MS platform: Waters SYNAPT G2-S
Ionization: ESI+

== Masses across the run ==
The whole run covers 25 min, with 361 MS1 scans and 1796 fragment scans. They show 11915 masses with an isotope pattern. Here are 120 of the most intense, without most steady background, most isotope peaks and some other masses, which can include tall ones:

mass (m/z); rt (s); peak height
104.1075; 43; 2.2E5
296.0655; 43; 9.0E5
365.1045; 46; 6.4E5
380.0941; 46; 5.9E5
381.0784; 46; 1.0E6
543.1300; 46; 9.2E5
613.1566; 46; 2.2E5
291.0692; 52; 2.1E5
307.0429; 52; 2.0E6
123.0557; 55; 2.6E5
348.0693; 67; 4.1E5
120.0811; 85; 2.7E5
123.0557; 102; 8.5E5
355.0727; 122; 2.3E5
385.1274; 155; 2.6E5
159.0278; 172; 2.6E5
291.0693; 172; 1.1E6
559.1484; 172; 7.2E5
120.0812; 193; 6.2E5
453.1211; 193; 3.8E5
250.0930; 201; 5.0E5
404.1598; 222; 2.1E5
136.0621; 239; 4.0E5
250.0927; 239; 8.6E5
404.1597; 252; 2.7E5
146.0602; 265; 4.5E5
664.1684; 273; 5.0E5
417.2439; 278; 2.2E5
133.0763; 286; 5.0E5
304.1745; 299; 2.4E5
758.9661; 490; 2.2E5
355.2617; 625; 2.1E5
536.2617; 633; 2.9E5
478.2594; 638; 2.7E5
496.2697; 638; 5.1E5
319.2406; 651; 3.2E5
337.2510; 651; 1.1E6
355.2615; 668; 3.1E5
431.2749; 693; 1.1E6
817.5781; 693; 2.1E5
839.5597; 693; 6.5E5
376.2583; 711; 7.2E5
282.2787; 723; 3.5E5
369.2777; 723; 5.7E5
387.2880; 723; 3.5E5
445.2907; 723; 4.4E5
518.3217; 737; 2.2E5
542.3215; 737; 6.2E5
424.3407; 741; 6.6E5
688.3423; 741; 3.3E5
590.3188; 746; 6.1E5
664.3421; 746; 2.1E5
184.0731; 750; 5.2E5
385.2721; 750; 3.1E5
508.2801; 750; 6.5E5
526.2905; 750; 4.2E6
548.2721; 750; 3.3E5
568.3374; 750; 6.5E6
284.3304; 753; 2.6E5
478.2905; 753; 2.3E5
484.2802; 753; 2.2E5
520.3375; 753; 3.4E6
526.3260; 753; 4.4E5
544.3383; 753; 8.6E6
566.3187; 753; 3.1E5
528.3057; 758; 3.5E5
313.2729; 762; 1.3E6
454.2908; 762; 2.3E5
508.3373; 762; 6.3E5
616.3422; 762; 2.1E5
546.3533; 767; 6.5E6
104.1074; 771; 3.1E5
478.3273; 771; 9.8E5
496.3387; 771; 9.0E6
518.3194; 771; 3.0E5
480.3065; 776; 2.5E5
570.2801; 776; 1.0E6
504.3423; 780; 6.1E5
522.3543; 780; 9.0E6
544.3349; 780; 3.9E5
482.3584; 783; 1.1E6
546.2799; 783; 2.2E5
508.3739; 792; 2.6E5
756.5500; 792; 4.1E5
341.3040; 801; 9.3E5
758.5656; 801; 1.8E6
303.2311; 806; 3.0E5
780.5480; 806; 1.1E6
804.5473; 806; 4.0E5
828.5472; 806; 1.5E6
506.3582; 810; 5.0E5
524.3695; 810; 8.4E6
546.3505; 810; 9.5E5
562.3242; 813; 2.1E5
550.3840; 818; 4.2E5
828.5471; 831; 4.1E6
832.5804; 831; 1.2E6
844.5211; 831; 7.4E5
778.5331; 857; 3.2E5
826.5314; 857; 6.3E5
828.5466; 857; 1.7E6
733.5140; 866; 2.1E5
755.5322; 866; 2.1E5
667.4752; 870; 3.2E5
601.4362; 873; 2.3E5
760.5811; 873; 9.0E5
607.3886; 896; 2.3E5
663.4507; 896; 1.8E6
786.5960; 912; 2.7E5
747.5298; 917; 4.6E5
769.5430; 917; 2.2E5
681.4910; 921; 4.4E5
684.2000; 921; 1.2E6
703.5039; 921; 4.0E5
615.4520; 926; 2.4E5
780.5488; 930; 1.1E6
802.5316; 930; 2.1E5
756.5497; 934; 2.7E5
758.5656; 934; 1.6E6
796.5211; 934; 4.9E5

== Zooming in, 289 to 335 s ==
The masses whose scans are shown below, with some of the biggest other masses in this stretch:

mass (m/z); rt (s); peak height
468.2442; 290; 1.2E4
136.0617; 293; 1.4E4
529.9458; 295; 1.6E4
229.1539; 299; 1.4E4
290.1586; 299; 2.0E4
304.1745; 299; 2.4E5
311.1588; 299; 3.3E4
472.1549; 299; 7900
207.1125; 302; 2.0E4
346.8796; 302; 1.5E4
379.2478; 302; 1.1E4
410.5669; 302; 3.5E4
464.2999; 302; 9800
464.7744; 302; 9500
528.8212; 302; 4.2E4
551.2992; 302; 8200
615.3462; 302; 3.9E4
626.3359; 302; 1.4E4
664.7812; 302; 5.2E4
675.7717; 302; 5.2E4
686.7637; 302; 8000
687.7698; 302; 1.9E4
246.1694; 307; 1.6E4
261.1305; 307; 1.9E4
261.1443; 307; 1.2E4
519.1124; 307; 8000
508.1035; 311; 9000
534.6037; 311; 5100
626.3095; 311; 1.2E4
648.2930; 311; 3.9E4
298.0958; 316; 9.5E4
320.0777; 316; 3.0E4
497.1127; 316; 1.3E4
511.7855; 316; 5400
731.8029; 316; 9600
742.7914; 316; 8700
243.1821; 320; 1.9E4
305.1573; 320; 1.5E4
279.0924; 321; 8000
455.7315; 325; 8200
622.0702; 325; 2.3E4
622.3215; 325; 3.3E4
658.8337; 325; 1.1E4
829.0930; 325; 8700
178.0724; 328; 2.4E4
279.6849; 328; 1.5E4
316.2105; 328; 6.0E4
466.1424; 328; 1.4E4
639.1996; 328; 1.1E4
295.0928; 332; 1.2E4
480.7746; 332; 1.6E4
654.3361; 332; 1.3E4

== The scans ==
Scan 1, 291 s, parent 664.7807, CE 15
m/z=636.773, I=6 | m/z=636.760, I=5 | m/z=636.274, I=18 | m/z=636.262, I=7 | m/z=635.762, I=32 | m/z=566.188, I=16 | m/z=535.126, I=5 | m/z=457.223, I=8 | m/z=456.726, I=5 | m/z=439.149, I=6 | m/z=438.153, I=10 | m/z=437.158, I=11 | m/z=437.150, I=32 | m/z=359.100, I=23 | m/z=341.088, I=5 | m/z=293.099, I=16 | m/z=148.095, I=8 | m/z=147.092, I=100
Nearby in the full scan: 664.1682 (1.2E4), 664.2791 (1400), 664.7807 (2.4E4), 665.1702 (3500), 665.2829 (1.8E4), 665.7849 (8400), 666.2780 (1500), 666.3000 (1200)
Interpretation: Likely multiply charged ion. This ion alone may not settle the call. Confidence 0.90. The spectrum may be mixed.

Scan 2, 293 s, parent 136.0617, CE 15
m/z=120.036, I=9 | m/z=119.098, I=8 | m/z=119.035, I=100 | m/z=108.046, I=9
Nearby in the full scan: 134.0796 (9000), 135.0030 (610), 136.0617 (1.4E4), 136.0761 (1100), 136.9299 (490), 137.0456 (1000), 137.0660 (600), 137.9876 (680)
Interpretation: Best ion formula, uncertain: C5H6N5+. Confidence 0.69.
Fragment ions: 119.035 C5H3N4+ (loss of NH3)

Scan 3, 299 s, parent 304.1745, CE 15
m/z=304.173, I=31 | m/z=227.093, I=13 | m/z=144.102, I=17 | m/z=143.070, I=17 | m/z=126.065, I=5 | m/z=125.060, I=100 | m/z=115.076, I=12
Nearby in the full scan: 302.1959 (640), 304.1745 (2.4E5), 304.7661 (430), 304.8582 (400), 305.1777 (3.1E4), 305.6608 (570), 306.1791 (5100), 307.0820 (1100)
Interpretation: Likely the lipid CAR 7:1;O2 (C14H25NO6, [M+H]+). Confidence 0.73.
Fragment ions: 115.076 C6H11O2+ | 125.060 C7H9O2+ | 143.070 C7H11O3+ | 144.102 C7H14NO2+ | 227.093 C11H15O5+ | 304.173 C14H26NO6+ precursor

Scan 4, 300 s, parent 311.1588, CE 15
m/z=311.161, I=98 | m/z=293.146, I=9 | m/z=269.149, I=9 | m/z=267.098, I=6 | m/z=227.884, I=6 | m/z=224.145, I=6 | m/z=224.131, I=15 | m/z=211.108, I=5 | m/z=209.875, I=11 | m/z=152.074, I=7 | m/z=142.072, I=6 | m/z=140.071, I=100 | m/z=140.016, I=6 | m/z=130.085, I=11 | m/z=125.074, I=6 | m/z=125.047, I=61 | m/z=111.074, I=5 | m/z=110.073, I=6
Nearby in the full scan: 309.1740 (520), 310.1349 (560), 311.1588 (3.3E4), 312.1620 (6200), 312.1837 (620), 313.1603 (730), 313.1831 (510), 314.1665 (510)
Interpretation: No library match. Candidate ion formulas, none certain: C15H23N2O5+ 0.82. Top candidate: [M+H]+ of C15H22N2O5. Under C15H23N2O5+: peaks explained: 269.149 C13H21N2O4+, 267.098 C12H15N2O5+, 211.108 C10H15N2O3+, 140.071 C7H10NO2+.

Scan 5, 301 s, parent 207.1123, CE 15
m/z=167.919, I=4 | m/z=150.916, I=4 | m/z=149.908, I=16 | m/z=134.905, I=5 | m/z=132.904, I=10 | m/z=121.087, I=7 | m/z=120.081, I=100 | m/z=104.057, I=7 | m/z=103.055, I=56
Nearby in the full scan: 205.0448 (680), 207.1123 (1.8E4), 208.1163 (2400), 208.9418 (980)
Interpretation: Best ion formula, uncertain: C11H15N2O2+. Confidence 0.62.
Fragment ions: 103.055 C8H7+ | 120.081 C8H10N+ (loss of C3H5NO2)

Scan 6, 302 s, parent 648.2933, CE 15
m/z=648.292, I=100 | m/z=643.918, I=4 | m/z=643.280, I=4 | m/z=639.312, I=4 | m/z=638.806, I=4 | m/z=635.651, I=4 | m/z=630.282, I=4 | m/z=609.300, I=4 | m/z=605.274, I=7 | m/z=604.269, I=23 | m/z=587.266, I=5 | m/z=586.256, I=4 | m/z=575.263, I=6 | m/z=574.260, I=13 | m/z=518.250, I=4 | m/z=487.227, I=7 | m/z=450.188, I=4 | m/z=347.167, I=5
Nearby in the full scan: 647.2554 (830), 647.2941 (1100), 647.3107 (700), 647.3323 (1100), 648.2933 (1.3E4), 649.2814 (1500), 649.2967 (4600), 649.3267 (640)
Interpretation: Best formula C33H38FN7O6 as [M+H]+; not identified further.
Fragment ions: 574.260 C30H33FN7O4+ (loss of C3H6O2) | 586.256 C31H34N6O6+• | 604.269 C31H35FN7O5+ (loss of C2H4O) | 630.282 C33H37FN7O5+ (loss of H2O) | 648.292 C33H39FN7O6+ precursor

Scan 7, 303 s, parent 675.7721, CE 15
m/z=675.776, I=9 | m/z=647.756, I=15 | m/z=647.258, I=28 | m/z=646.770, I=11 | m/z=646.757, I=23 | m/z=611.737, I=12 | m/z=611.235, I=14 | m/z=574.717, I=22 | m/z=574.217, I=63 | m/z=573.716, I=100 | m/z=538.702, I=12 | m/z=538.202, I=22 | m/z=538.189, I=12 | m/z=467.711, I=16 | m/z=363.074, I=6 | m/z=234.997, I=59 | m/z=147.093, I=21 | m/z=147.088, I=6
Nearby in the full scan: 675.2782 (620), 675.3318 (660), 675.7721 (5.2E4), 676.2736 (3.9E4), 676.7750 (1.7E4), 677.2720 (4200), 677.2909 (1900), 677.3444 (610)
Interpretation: Likely multiply charged ion. This ion alone may not settle the call. Confidence 0.90.

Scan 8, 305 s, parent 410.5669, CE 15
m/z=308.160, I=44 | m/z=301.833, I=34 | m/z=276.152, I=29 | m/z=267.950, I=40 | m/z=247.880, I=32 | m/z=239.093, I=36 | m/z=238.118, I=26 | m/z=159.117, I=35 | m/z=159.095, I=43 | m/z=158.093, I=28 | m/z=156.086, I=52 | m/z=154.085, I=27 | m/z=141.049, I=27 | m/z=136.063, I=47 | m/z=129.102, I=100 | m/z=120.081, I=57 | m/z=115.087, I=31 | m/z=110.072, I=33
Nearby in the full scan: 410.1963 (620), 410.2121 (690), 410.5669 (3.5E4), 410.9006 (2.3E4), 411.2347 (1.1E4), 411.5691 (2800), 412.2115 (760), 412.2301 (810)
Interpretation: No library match. No formula scored well. Fragments with one fitting formula: 159.117 C12H15+, 158.093 C6H12N3O2+, 120.081 C8H10N+, 115.087 C5H11N2O+. The spectrum may be mixed.

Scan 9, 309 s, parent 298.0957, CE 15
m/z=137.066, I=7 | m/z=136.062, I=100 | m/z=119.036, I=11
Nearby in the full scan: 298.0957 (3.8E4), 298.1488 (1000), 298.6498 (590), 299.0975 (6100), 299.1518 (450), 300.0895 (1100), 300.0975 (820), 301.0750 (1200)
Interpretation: Likely 5'-methylthioadenosine, CSCC1OC(n2cnc3c(N)ncnc32)C(O)C1O (C11H15N5O3S, [M+H]+). Confidence 0.73.
Fragment ions: 119.036 C5H3N4+ | 136.062 C5H6N5+ protonated adenine
Chance of each structure for C11H15N5O3S [M+H]+: 5'-methylthioadenosine, CSCC1OC(n2cnc3c(N)ncnc32)C(O)C1O (0.73) | other (0.27)

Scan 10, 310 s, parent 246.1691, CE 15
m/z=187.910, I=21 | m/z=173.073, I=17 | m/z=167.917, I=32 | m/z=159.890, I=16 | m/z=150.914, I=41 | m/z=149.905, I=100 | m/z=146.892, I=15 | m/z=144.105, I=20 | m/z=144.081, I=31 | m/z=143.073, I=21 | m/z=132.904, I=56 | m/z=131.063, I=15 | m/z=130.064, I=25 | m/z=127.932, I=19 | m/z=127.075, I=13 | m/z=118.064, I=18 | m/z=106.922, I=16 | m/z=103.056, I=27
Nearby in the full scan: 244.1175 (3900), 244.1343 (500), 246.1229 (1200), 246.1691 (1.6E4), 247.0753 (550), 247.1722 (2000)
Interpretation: Best ion formula, uncertain: C12H24NO4+. Some main peaks are unassigned, so the spectrum may be mixed.

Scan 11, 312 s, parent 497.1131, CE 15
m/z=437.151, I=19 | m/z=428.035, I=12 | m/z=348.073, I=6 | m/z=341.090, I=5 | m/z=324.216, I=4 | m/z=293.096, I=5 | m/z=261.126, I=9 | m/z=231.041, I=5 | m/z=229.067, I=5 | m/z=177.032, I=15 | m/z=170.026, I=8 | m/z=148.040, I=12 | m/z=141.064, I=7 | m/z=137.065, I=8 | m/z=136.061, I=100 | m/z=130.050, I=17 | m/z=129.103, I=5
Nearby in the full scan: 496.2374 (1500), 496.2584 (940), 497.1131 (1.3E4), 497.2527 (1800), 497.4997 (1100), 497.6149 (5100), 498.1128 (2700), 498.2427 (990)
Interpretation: Likely multiply charged ion. This ion alone may not settle the call. Confidence 0.90. The spectrum may be mixed.

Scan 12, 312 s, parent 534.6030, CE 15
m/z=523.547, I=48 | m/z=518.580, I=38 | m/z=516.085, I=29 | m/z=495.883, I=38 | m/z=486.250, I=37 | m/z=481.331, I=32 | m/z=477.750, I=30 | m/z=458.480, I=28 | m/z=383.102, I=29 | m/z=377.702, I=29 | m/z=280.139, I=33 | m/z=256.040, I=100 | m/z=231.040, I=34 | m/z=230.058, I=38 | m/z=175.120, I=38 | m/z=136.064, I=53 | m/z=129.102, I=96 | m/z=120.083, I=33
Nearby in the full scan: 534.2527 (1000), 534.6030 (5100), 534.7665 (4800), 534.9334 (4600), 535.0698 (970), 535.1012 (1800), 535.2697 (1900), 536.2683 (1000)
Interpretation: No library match. No formula scored well. Fragments with one fitting formula: 129.102 C6H13N2O+. The spectrum may be mixed.

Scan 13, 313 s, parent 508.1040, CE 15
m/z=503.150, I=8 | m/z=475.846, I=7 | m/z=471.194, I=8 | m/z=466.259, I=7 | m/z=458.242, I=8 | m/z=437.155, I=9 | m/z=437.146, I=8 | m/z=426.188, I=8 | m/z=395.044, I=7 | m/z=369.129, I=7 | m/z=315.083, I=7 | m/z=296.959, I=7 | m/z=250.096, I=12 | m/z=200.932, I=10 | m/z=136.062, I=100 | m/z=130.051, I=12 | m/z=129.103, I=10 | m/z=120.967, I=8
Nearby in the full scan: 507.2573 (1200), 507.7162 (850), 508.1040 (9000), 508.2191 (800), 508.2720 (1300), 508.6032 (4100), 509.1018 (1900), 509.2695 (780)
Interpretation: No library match. No formula scored well. Fragments with one fitting formula: 136.062 C5H6N5+, 129.103 C6H13N2O+. The spectrum may be mixed.

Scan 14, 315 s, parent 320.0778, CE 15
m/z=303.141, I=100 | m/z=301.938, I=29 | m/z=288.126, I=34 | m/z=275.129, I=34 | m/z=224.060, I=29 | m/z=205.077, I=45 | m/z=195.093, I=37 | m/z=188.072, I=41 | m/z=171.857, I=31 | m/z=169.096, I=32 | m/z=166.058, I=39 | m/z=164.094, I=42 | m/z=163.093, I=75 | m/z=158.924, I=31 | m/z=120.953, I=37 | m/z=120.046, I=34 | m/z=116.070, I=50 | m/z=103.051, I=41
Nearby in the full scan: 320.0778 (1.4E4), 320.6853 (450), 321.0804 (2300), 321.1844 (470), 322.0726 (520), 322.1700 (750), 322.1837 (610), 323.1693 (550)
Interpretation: Comes out with scan 9, and together they fit one molecule, C11H15N5O3S, as [M+H]+ there and [M+Na]+ here. That would make the ion C11H15N5NaO3S+.

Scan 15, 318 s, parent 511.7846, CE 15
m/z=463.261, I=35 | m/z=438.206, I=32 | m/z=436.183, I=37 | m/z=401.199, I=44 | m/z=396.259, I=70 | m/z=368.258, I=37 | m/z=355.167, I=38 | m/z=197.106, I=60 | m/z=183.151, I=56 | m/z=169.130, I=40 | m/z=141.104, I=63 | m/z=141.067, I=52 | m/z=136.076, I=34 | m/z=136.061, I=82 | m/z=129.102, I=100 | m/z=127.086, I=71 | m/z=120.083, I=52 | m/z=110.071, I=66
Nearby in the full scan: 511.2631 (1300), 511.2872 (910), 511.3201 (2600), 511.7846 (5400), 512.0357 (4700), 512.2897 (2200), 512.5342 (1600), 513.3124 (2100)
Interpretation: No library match. No formula scored well. Fragments with one fitting formula: 141.067 C6H9N2O2+, 136.076 C8H10NO+, 110.071 C5H8N3+. The spectrum may be mixed.

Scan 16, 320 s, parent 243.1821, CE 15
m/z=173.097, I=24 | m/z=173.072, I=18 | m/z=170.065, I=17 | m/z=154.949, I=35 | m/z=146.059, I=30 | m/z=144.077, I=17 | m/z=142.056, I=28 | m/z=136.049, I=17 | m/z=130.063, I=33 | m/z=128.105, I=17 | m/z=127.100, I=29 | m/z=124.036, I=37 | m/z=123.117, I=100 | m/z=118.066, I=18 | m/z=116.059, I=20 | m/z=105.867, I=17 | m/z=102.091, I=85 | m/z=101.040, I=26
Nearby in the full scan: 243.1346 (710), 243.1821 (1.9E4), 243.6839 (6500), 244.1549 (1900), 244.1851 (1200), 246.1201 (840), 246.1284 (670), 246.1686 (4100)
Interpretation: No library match. No formula scored well. Fragments with one fitting formula: 123.117 C9H15+.

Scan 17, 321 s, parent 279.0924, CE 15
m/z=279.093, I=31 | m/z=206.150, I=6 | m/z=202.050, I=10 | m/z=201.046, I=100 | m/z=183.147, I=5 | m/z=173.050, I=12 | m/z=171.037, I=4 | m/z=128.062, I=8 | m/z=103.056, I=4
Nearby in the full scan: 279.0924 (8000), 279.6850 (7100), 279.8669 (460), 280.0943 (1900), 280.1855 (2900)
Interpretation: [M+H]+ of C18H15OP; best candidate, uncertain: Triphenylphosphine oxide, O=P(c1ccccc1)(c1ccccc1)c1ccccc1. Confidence 0.54. Likely class: Benzene and substituted derivatives. A better scan would help confirm this. The spectrum may be mixed.
Fragment ions: 201.046 C12H10OP+ (loss of C6H6) | 279.093 C18H16OP+ precursor
Chance of each structure for C18H15OP [M+H]+: Triphenylphosphine oxide, O=P(c1ccccc1)(c1ccccc1)c1ccccc1 (0.54) | other (0.46)

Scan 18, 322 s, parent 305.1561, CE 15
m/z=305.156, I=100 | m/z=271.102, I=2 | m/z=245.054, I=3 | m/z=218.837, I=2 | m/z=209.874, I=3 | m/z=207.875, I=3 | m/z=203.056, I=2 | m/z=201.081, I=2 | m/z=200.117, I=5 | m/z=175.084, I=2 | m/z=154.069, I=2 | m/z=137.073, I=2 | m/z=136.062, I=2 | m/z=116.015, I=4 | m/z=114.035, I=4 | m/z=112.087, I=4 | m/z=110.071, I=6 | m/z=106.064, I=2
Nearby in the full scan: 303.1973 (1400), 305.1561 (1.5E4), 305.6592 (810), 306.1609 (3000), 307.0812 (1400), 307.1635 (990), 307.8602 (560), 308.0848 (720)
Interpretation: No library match. No formula scored well. Fragments with one fitting formula: 136.062 C5H6N5+, 112.087 C5H10N3+, 110.071 C5H8N3+.

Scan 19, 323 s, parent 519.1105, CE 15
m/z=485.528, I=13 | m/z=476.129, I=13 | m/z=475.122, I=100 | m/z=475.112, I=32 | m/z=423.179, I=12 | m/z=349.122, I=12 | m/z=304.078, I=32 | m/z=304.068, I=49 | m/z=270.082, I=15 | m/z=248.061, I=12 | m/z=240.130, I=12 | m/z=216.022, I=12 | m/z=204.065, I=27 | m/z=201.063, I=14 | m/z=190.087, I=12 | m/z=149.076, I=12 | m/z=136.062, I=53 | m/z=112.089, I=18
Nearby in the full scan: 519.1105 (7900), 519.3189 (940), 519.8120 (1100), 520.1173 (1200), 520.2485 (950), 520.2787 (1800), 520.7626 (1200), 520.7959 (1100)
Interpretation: Reads as iron adduct ion (FeC18H29N3O11+). A better scan would help confirm this. Confidence 0.69. The spectrum may be mixed.

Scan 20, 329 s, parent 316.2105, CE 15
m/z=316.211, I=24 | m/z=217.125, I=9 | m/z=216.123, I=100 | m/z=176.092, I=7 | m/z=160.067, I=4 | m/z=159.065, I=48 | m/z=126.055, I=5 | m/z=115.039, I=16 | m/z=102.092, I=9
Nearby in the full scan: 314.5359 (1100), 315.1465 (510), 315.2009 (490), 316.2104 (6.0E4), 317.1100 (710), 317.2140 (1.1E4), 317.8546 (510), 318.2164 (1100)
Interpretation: [M+H]+ of C16H29NO5; a weak lead is COC(=O)CCC(=O)OCCN1C(C)(C)CC(O)CC1(C)C or something close to it. Confidence 0.52.
Fragment ions: 102.092 C5H12NO+ | 115.039 C5H7O3+ | 126.055 C6H8NO2+ | 159.065 C7H11O4+ | 176.092 C7H14NO4+ | 216.123 C10H18NO4+ | 316.211 C16H30NO5+ precursor
Chance of each structure for C16H29NO5 [M+H]+: COC(=O)CCC(=O)OCCN1C(C)(C)CC(O)CC1(C)C (0.50) | C=C(CC(=O)OC)OOCCN1C(C)(C)CC(O)CC1(C)C (0.06) | COC(=O)CCC(=O)OCCN1C(C)(C)CCC(O)C1(C)C (0.03) | other (0.41)

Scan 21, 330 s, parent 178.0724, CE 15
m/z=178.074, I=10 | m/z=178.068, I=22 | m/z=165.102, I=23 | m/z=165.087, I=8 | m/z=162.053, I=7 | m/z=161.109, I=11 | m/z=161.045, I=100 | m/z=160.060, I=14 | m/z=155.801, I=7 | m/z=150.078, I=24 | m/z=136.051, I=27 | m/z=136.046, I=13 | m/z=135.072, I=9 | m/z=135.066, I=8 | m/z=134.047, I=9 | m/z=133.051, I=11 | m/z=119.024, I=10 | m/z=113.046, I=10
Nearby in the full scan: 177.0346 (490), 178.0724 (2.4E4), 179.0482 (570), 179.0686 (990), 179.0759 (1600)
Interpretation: Best ion formula, uncertain: C7H8N5O+. A better scan would help confirm this. Confidence 0.68.
Fragment ions: 133.051 C6H5N4+ (loss of CH3NO) | 134.047 C5H4N5+ (loss of C2H4O) | 135.066 C6H7N4+ (loss of HNCO) | 136.051 C6H6N3O+ (loss of CH2N2) | 150.078 C6H8N5+ (loss of CO) | 161.045 C7H5N4O+ (loss of NH3) | 178.074 C7H8N5O+ precursor
Chance of each structure for C7H7N5O [M+H]+: 2-amino-6-methylidene-3,7-dihydropteridin-4-one, C=C1CN=c2nc(N)[nH]c(=O)c2=N1 (0.08) | 7-aminomethyl-7-deazaguanine, NCC1=C2C(=O)N=C(N)N=C2N=C1 (0.07) | other (0.85)

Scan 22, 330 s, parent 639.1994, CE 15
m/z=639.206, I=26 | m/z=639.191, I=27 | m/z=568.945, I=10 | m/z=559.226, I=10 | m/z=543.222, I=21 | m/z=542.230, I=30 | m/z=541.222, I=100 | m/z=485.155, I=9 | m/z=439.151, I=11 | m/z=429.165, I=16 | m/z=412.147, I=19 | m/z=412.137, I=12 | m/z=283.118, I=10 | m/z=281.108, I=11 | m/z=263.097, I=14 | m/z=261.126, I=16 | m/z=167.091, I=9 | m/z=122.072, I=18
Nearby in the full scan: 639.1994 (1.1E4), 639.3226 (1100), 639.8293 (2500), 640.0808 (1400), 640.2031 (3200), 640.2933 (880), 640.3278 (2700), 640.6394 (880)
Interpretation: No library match. No formula scored well. Fragments with one fitting formula: 122.072 C6H8N3+. The spectrum may be mixed.

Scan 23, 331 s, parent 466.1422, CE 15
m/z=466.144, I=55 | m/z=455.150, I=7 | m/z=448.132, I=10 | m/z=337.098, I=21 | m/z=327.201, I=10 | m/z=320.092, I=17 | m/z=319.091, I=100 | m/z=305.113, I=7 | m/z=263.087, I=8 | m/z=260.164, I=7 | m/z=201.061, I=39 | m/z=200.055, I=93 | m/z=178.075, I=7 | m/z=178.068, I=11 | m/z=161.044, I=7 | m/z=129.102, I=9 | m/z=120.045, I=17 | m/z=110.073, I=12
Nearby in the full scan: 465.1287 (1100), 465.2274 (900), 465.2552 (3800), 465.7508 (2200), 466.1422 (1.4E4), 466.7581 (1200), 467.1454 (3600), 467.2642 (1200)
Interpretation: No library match. Candidate ion formulas, none certain: C21H25FN3O6S+ 0.14. The spectrum may be mixed.

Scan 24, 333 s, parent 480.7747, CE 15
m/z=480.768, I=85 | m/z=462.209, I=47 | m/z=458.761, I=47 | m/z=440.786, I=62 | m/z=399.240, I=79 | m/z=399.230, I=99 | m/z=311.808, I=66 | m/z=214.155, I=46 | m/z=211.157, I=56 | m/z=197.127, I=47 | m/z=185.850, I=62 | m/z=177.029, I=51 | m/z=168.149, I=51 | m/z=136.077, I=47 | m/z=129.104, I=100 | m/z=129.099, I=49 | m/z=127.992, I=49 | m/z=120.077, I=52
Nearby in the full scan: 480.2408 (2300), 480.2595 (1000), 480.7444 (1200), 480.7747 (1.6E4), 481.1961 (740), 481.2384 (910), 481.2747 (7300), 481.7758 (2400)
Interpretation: Likely multiply charged ion. This ion alone may not settle the call. Confidence 0.90. The spectrum may be mixed.

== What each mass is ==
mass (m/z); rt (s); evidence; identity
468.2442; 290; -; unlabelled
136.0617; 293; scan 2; tentatively C5H6N5+
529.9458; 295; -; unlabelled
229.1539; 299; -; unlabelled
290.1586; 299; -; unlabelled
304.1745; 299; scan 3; likely CAR 7:1;O2, C14H25NO6 [M+H]+
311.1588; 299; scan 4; unlabelled
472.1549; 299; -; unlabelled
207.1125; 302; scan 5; tentatively C11H15N2O2+
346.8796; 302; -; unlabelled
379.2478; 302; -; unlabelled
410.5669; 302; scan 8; unlabelled
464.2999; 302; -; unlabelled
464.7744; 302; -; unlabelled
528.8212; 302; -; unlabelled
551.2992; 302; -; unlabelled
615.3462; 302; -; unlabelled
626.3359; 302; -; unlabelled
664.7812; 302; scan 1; probably a multiply charged ion
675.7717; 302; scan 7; probably a multiply charged ion
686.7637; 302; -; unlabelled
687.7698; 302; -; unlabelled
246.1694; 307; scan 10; tentatively C12H24NO4+ (the spectrum may be mixed)
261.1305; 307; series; probably an ethoxylated polymer, one of a series with steps of C2H4O
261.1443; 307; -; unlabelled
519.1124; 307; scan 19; probably an iron adduct ion
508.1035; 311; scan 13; unlabelled
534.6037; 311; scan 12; unlabelled
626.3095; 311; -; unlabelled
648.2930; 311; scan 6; probably C33H38FN7O6 [M+H]+
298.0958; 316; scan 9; likely 5'-methylthioadenosine, C11H15N5O3S [M+H]+
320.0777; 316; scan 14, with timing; probably [M+Na]+ of the molecule that gives 298.0958 (likely 5'-methylthioadenosine)
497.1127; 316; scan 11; probably a multiply charged ion
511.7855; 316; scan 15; unlabelled
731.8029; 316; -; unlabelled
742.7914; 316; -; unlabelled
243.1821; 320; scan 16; unlabelled
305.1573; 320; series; probably an ethoxylated polymer, one of a series with steps of C2H4O
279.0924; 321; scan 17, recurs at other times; tentatively Triphenylphosphine oxide, C18H15OP [M+H]+ (the spectrum may be mixed), usually a lab contaminant (perhaps background, or a peak's tail)
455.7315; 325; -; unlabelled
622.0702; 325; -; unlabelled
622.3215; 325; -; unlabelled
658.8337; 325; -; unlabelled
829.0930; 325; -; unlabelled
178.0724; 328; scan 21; tentatively C7H8N5O+
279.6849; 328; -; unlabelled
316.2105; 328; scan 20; tentatively COC(=O)CCC(=O)OCCN1C(C)(C)CC(O)CC1(C)C or an isomer, C16H29NO5 [M+H]+, usually a lab contaminant
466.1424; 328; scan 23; unlabelled
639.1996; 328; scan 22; unlabelled
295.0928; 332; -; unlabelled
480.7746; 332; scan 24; probably a multiply charged ion
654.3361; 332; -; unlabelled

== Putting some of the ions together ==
- At 316 s, 2 masses probably come from one molecule, likely 5'-methylthioadenosine (C11H15N5O3S): 298.0958 [M+H]+ and 320.0777 [M+Na]+.